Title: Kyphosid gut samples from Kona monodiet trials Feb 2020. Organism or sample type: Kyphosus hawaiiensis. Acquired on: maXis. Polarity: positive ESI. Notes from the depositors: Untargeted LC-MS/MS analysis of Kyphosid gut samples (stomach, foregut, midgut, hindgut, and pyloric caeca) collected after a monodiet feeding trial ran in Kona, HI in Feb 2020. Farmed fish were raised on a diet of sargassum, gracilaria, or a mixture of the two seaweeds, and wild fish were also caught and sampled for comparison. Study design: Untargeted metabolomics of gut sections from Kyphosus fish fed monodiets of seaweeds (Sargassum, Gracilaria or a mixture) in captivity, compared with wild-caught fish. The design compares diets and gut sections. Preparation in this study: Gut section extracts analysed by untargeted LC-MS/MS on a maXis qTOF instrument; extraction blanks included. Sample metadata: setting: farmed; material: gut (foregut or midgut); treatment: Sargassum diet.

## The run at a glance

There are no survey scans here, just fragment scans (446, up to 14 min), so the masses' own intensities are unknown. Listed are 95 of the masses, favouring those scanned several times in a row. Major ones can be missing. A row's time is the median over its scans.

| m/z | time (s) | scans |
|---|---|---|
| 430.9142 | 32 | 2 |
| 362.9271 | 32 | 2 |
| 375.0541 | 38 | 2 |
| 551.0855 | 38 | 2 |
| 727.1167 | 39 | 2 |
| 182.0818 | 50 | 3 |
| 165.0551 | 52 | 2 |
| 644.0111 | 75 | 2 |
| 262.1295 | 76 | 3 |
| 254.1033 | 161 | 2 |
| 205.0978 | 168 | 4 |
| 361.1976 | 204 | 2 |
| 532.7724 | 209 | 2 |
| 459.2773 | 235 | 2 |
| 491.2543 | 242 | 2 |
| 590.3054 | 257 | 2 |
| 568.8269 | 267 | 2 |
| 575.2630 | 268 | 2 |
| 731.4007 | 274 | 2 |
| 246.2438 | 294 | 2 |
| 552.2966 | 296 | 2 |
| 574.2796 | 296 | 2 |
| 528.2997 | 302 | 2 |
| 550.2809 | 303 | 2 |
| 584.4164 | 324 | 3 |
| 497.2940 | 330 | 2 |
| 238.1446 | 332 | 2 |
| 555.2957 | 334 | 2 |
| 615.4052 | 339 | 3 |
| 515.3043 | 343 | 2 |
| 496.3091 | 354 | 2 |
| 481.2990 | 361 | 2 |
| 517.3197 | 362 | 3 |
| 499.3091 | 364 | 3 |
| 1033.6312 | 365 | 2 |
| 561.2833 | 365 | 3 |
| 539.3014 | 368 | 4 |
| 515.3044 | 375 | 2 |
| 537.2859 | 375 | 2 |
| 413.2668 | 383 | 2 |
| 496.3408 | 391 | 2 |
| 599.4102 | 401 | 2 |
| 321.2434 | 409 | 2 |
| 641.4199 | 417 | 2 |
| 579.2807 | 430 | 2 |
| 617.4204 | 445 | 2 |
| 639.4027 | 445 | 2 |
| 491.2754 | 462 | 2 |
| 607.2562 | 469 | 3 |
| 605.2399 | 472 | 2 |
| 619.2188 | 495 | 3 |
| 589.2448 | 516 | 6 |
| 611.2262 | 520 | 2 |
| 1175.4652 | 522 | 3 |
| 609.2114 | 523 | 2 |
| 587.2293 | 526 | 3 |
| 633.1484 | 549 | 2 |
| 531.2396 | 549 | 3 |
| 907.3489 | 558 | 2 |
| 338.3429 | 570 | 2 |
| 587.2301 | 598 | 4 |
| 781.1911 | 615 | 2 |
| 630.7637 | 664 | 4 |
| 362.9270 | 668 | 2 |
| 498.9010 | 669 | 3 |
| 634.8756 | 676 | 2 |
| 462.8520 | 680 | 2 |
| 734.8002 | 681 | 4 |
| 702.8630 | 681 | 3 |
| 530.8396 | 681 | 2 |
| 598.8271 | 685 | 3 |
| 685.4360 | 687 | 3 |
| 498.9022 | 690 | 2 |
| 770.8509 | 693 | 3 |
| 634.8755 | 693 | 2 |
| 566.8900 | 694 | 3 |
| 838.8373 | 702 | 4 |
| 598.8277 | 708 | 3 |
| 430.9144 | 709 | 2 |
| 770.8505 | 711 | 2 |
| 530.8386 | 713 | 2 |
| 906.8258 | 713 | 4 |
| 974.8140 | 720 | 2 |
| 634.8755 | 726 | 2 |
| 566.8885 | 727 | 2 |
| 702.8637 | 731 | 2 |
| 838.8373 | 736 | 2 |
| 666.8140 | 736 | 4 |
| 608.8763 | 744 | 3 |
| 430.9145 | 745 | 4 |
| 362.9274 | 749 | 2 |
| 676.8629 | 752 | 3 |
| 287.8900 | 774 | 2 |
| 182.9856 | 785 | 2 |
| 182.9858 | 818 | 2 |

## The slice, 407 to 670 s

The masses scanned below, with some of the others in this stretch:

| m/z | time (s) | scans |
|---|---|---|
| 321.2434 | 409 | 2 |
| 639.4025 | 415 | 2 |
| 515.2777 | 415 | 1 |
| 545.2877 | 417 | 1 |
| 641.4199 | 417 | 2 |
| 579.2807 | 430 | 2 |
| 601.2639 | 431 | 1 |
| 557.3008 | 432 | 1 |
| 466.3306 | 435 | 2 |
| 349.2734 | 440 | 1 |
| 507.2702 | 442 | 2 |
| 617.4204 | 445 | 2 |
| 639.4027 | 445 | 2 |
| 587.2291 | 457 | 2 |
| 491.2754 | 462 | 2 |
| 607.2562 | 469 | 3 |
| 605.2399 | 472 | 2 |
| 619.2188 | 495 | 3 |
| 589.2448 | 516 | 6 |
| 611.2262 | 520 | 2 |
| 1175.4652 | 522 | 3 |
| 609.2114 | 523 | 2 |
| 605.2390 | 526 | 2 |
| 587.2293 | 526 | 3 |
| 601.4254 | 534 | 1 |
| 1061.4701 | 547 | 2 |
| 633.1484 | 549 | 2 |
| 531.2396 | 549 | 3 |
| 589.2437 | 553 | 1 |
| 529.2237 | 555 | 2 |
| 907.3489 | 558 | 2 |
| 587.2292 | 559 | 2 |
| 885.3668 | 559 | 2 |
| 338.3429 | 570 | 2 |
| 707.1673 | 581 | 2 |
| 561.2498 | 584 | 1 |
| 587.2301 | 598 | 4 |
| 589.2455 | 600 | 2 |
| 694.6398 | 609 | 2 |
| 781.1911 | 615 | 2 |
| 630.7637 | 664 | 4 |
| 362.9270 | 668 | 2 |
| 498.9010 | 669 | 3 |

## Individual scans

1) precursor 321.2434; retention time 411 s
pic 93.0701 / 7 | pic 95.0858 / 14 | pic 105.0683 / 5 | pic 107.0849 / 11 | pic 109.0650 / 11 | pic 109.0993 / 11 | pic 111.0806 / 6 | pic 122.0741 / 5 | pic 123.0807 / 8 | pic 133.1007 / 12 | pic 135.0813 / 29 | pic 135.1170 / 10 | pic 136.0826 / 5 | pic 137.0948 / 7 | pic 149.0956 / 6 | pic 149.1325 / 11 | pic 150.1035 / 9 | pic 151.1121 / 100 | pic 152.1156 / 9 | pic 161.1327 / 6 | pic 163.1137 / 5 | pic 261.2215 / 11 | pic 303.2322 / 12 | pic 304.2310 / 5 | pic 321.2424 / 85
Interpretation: Composition C20H33O3+; not identified further.
Peaks: 93.0701: C7H9+; 95.0858: C7H11+; 107.0849: C8H11+; 109.0650: C7H9O+; 111.0806: C7H11O+; 123.0807: C8H11O+; 133.1007: C10H13+; 135.0813: C9H11O+; 135.1170: C10H15+; 149.0956: C10H13O+; 149.1325: C11H17+; 151.1121: C10H15O+; 161.1327: C12H17+; 261.2215: C18H29O+ (C2H4O2 lost); 303.2322: C20H31O2+ (H2O lost); 321.2424: precursor

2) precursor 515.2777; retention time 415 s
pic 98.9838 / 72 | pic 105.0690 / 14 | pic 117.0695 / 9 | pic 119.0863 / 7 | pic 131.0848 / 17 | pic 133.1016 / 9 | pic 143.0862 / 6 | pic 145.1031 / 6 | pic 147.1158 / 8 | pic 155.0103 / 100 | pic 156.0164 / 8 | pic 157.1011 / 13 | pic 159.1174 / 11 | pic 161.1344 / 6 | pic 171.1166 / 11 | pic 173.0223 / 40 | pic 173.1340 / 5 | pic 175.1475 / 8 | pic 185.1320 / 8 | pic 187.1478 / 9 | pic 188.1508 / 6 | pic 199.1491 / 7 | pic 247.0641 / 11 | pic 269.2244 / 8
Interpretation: Composition C26H44O8P+; not identified further. This ion alone may not settle the call.
Peaks: 98.9838: H4O4P+; 105.0690: C8H9+; 117.0695: C9H9+; 119.0863: C9H11+; 131.0848: C10H11+; 133.1016: C10H13+; 143.0862: C11H11+; 147.1158: C11H15+; 155.0103: C3H8O5P+; 157.1011: C12H13+; 159.1174: C12H15+; 171.1166: C13H15+; 175.1475: C13H19+; 185.1320: C14H17+; 187.1478: C14H19+; 199.1491: C15H19+; 269.2244: C20H29+

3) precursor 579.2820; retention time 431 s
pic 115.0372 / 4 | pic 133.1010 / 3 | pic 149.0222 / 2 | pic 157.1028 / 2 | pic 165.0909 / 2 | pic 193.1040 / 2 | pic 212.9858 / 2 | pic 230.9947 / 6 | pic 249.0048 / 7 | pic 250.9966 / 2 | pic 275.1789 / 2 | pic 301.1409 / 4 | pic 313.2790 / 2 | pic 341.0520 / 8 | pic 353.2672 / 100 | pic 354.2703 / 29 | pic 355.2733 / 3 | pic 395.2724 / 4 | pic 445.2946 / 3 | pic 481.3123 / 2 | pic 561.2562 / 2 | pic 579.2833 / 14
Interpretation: Probably SQMG 16:0, C25H48O11S, as [M+Na]+.
Peaks: 230.9947: C8H7O6S+; 579.2833: precursor

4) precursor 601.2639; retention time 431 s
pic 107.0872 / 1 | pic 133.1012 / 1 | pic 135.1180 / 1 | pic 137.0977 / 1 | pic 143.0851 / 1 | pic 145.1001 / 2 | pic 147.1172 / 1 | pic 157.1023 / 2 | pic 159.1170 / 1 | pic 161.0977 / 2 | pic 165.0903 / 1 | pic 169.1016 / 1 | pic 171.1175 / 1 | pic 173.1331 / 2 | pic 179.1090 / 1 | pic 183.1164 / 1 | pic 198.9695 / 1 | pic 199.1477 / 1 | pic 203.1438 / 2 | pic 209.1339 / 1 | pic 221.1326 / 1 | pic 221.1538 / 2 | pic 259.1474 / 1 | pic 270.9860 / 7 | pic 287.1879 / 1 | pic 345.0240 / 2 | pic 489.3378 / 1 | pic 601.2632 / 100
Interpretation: Comes out with scan 3, and the two masses fit one molecule, C25H48O11S, as [M+Na]+ there and [M+2Na-H]+ here. From this scan alone: Tentative composition C30H42NaO11+.
Possible structures for C30H42O11 [M+Na]+ (probability): CC(=O)OC1C2=C(C)CCC(C(OC(C)=O)C3C4(CO4)C(OC(C)=O)CC(OC(C)=O)C3(C)C1OC(C)=O)C2(C)C, p=0.23; CC(=O)OC1C2=C(C)CCC(C(OC(C)=O)C3C4(OC(C)=O)COC4CC(OC(C)=O)C3(C)C1OC(C)=O)C2(C)C, p=0.06; C=C1C(OC(C)=O)CC(OC(C)=O)C(C)(C)C=CC(C)C(=O)C2(OC(C)=O)CC(C)C(OC(C)=O)C2C1OC(C)=O, p=0.04; not listed, p=0.67
Peaks: 133.1012: C10H13+; 143.0851: C11H11+; 145.1001: C11H13+; 147.1172: C11H15+; 159.1170: C12H15+; 165.0903: C10H13O2+; 169.1016: C13H13+; 171.1175: C13H15+; 173.1331: C13H17+; 183.1164: C14H15+; 199.1477: C15H19+; 203.1438: C14H19O+; 221.1326: C17H17+; 221.1538: C14H21O2+; 259.1474: C20H19+; 601.2632: precursor

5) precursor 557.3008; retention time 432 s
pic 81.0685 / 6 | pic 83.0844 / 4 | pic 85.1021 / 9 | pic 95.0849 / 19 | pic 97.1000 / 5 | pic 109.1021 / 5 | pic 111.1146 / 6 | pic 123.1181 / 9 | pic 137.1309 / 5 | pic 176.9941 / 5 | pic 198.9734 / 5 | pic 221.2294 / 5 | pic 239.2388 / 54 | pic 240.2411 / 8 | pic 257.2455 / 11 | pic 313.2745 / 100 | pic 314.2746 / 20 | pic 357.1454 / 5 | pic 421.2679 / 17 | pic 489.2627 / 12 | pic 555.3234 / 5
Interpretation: Appears at about the same time as scan 3, and the two masses fit one molecule, C25H48O11S, as [M+Na]+ there and [M+H]+ here. A weak lead: SQMG 16:0, C25H48O11S, [M+H]+. This ion alone may not settle the call.
Peaks: 85.1021: C6H13+; 95.0849: C7H11+; 313.2745: C19H37O3+

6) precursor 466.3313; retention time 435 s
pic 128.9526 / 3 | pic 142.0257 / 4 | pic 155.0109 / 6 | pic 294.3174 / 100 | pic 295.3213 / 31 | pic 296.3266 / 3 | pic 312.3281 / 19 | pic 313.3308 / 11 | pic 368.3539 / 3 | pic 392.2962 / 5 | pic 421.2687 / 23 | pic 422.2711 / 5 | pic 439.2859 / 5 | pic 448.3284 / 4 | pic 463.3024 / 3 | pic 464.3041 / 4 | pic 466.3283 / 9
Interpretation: Tentative composition C23H49NO6P+. This scan alone may not settle the call.

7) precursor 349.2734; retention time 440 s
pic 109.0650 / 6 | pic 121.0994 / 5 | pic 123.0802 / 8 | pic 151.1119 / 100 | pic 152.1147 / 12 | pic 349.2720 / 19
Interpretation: C22H37O3+; most likely C22H36O3 as [M+H]+. No structure assigned. This scan alone may not settle the call.
Peaks: 109.0650: C7H9O+; 123.0802: C8H11O+; 151.1119: C10H15O+; 349.2720: precursor

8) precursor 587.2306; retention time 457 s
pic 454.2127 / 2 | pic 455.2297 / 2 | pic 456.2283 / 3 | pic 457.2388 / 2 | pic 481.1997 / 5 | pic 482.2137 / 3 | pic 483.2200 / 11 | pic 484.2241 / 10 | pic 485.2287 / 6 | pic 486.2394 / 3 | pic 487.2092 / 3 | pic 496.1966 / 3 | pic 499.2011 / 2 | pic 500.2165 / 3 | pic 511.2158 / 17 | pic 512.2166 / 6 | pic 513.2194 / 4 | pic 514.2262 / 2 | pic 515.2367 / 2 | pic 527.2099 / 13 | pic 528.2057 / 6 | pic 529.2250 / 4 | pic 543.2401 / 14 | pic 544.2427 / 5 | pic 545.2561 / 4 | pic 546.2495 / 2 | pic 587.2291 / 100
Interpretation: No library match. No confident formula. Precursor loses CO2 to 543.2401, C2H4O2 to 527.2099.

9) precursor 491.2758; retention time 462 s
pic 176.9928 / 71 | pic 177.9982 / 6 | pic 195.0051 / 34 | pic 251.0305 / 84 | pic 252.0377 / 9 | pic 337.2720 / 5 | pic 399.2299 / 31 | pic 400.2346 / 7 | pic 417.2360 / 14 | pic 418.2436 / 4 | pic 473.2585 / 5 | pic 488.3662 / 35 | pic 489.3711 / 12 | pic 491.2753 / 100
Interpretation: Composition C22H45NaO8P+; not identified further.
Peaks: 176.9928: C3H7NaO5P+; 399.2299: C21H36O5P+; 417.2360: C19H39NaO6P+ (C3H6O2 lost); 491.2753: precursor

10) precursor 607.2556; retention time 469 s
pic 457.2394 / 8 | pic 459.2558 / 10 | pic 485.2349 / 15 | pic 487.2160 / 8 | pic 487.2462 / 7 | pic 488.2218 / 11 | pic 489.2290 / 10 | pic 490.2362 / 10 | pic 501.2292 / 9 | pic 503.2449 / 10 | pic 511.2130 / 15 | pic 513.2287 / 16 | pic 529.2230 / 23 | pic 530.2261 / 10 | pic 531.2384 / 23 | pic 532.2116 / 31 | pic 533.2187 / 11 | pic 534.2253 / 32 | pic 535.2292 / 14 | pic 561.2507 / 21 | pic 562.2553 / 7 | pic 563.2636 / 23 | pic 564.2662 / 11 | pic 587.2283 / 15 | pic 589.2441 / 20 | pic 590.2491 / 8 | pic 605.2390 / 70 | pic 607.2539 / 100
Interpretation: C35H35N4O6+; most likely C35H34N4O6 as [M+H]+. No structure assigned. Likely class: Tetrapyrroles and derivatives.
Possible structures for C35H34N4O6 [M+H]+ (probability): C=Cc1c(C)c2cc3nc(cc4[nH]c(cc5nc(cc1[nH]2)C(C)=C5CCC(=O)O)c(C)c4C=CC(=O)O)C(CCC(=O)O)=C3C, p=0.29; C=CC1=C(C)C2=NC1=CC1=NC(=CC3=NC(=C(CC(=O)OC)C4=NC(=C2)C(C)=C4CCC(=O)O)C(C(=O)O)=C3C)C(CC)=C1C (in silico), p=0.05; not listed, p=0.66
Peaks: 459.2558: C31H31N4+; 487.2160: C33H29NO3+•; 488.2218: C33H30NO3+; 529.2230: C33H29N4O3+ (C2H6O3 lost); 531.2384: C33H31N4O3+ (C2H4O3 lost); 532.2116: C34H30NO5+ (CH5N3O lost); 533.2187: C32H29N4O4+ (C3H6O2 lost); 534.2253: C34H32NO5+ (CH3N3O lost); 561.2507: C34H33N4O4+ (CH2O2 lost); 563.2636: C34H35N4O4+ (CO2 lost); 589.2441: C35H33N4O5+ (H2O lost); 607.2539: precursor

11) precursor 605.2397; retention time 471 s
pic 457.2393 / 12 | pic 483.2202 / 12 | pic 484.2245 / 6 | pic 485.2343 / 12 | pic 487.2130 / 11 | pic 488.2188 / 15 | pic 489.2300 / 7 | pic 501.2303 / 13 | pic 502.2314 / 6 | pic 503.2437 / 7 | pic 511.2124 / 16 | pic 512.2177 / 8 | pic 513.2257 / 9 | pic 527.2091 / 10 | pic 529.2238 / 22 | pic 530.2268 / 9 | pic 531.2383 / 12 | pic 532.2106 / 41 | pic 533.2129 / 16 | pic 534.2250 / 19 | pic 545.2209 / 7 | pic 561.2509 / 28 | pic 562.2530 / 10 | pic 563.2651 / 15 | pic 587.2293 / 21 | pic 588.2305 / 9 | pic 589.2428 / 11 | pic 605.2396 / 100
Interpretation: C35H33N4O6+; most likely C35H32N4O6 as [M+H]+. No structure assigned. Likely class: Tetrapyrroles and derivatives.
Possible structures for C35H32N4O6 [M+H]+ (probability): C=Cc1c(C)c2cc3nc(c4c5[nH]c(cc6nc(cc1[nH]2)C(C)=C6CC)c(C)c5C(=O)C4(O)C(=O)OC)C(C=CC(=O)O)=C3C, p=0.16; C=CC1=C(C)C2=CC3=NC(=CC4=NC(=CC5=NC(=CC1=N2)C(C)=C5CCC(=O)O)C(CCC(=O)O)=C4C)C(C)=C3C=CC(=O)O (in silico), p=0.08; not listed, p=0.76
Peaks: 483.2202: C32H27N4O+; 489.2300: C31H29N4O2+; 501.2303: C32H29N4O2+; 503.2437: C32H31N4O2+; 512.2177: C30H30N3O5+ (C5H3NO lost); 527.2091: C33H27N4O3+ (C2H6O3 lost); 529.2238: C33H29N4O3+ (C2H4O3 lost); 531.2383: C33H31N4O3+ (C2H2O3 lost); 532.2106: C34H30NO5+ (CH3N3O lost); 534.2250: C34H32NO5+ (CHN3O lost); 545.2209: C33H29N4O4+ (C2H4O2 lost); 561.2509: C34H33N4O4+ (CO2 lost); 587.2293: C35H31N4O5+ (H2O lost); 605.2396: precursor

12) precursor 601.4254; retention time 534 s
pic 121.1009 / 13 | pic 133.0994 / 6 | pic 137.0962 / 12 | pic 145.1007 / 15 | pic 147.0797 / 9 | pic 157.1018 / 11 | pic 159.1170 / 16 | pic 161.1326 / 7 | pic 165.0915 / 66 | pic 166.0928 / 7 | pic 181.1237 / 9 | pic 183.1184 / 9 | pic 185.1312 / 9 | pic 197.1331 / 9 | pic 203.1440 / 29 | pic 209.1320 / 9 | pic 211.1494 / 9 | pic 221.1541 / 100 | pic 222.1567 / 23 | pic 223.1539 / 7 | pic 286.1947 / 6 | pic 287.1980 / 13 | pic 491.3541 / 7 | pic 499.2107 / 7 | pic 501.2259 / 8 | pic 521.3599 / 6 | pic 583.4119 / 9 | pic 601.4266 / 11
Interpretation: Composition C40H57O4+; not identified further. Likely class: Prenol lipids.
Peaks: 121.1009: C9H13+; 137.0962: C9H13O+; 145.1007: C11H13+; 147.0797: C10H11O+; 157.1018: C12H13+; 159.1170: C12H15+; 161.1326: C12H17+; 165.0915: C10H13O2+; 185.1312: C14H17+; 197.1331: C15H17+; 203.1440: C14H19O+; 209.1320: C16H17+; 221.1541: C14H21O2+; 491.3541: C33H47O3+; 521.3599: C34H49O4+ (C6H8 lost); 583.4119: C40H55O3+ (H2O lost); 601.4266: precursor

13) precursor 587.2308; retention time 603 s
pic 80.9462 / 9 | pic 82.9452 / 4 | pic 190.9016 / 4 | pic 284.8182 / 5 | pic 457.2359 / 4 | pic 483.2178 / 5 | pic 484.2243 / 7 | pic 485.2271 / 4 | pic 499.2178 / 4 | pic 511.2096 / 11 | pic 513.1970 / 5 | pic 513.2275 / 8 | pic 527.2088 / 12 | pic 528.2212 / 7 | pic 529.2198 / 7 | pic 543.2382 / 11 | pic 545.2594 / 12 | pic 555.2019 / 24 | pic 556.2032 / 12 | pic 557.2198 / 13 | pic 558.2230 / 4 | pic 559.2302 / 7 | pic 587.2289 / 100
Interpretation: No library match. No confident formula. Precursor loses CH2O to 557.2198, CH4O to 555.2019, CO2 to 543.2382, C2H4O2 to 527.2088.

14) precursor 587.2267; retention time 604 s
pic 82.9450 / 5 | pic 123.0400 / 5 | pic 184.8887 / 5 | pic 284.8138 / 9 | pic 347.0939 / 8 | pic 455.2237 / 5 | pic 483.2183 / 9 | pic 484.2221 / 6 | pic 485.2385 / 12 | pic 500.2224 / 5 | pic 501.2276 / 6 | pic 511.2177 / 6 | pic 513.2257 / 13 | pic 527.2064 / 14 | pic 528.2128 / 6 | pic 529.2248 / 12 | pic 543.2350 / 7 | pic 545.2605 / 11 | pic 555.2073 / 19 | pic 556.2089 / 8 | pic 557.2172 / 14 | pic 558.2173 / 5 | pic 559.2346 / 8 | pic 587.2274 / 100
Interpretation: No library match. No confident formula. Precursor loses CO2 to 543.2350, C2H4O2 to 527.2064, C2H2O3 to 513.2257.

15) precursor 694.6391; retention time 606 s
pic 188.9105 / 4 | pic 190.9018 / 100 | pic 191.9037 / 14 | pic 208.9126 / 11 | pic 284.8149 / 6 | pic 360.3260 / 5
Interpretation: Likely inorganic or metal-containing ion.

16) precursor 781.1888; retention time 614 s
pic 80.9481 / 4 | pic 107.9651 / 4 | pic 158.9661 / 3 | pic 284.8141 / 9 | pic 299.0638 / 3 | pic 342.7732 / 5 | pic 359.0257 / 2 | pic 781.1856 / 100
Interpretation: Likely siloxane background ion. This scan alone may not settle the call.

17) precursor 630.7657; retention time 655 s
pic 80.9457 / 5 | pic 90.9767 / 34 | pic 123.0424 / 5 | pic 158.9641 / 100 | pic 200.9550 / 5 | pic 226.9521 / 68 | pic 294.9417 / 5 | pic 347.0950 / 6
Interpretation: Likely inorganic or metal-containing ion.

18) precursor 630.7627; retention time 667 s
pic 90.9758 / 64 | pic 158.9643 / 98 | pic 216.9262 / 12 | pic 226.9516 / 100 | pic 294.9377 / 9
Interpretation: Likely inorganic or metal-containing ion.

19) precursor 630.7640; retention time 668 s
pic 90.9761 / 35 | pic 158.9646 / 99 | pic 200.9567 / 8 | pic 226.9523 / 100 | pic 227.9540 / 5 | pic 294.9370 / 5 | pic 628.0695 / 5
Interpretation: Likely inorganic or metal-containing ion.

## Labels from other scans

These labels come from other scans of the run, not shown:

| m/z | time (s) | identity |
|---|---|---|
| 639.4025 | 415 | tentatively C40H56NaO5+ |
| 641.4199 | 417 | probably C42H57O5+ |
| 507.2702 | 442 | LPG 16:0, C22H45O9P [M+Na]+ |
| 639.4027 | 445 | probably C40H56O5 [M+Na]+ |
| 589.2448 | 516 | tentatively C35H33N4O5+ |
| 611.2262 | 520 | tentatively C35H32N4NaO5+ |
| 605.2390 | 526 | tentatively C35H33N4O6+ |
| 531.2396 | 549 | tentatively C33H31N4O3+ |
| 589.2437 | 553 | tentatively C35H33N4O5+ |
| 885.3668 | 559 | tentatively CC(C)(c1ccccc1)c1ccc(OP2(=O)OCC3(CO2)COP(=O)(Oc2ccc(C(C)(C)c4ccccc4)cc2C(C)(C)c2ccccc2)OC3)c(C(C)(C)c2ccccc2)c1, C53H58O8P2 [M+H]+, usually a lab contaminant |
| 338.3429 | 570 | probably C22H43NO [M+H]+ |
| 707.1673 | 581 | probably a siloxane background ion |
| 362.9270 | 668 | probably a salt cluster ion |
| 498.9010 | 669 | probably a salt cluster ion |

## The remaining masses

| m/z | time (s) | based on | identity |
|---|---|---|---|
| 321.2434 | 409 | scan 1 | C20H33O3+ |
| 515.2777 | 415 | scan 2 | probably C26H44O8P+ |
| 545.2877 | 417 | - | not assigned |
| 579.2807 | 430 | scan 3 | likely SQMG 16:0, C25H48O11S [M+Na]+ |
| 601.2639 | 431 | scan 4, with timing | tentatively C30H42NaO11+, though it may just be [M+2Na-H]+ of the molecule that gives 579.2807 (likely SQMG 16:0) |
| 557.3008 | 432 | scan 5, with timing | probably [M+H]+ of the molecule that gives 579.2807 (likely SQMG 16:0) |
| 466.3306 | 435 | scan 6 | tentatively C23H49NO6P+ |
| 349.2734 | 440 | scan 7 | probably C22H36O3 [M+H]+ |
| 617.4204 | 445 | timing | probably [M+H]+ of the molecule that gives 639.4027 (C40H56O5) |
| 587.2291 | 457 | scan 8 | not assigned |
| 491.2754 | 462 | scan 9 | C22H45NaO8P+ |
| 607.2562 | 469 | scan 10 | probably C35H34N4O6 [M+H]+ |
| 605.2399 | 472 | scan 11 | probably C35H32N4O6 [M+H]+ |
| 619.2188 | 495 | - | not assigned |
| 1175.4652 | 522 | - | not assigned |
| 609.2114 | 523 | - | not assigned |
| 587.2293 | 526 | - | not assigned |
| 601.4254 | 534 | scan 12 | C40H57O4+ |
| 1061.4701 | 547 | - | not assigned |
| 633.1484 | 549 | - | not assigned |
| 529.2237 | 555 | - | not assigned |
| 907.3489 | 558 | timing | probably [M+Na]+ of the molecule that gives 885.3668 (C53H58O8P2), usually a lab contaminant |
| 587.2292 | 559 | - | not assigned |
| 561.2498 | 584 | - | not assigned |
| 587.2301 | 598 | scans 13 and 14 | not assigned |
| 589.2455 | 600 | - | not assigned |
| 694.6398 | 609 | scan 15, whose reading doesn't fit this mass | not assigned |
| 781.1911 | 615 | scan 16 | probably a siloxane background ion |
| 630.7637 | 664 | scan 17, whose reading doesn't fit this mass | not assigned |

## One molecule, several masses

- At 430 s, 2 masses probably come from one molecule, likely SQMG 16:0 (C25H48O11S): 579.2807 [M+Na]+ and 557.3008 [M+H]+.
- At 445 s, 2 masses probably come from one molecule, C40H56O5: 639.4027 [M+Na]+ and 617.4204 [M+H]+.
- At 559 s, 2 masses probably come from one molecule, tentatively CC(C)(c1ccccc1)c1ccc(OP2(=O)OCC3(CO2)COP(=O)(Oc2ccc(C(C)(C)c4ccccc4)cc2C(C)(C)c2ccccc2)OC3)c(C(C)(C)c2ccccc2)c1 (C53H58O8P2), usually a lab contaminant: 885.3668 [M+H]+ and 907.3489 [M+Na]+.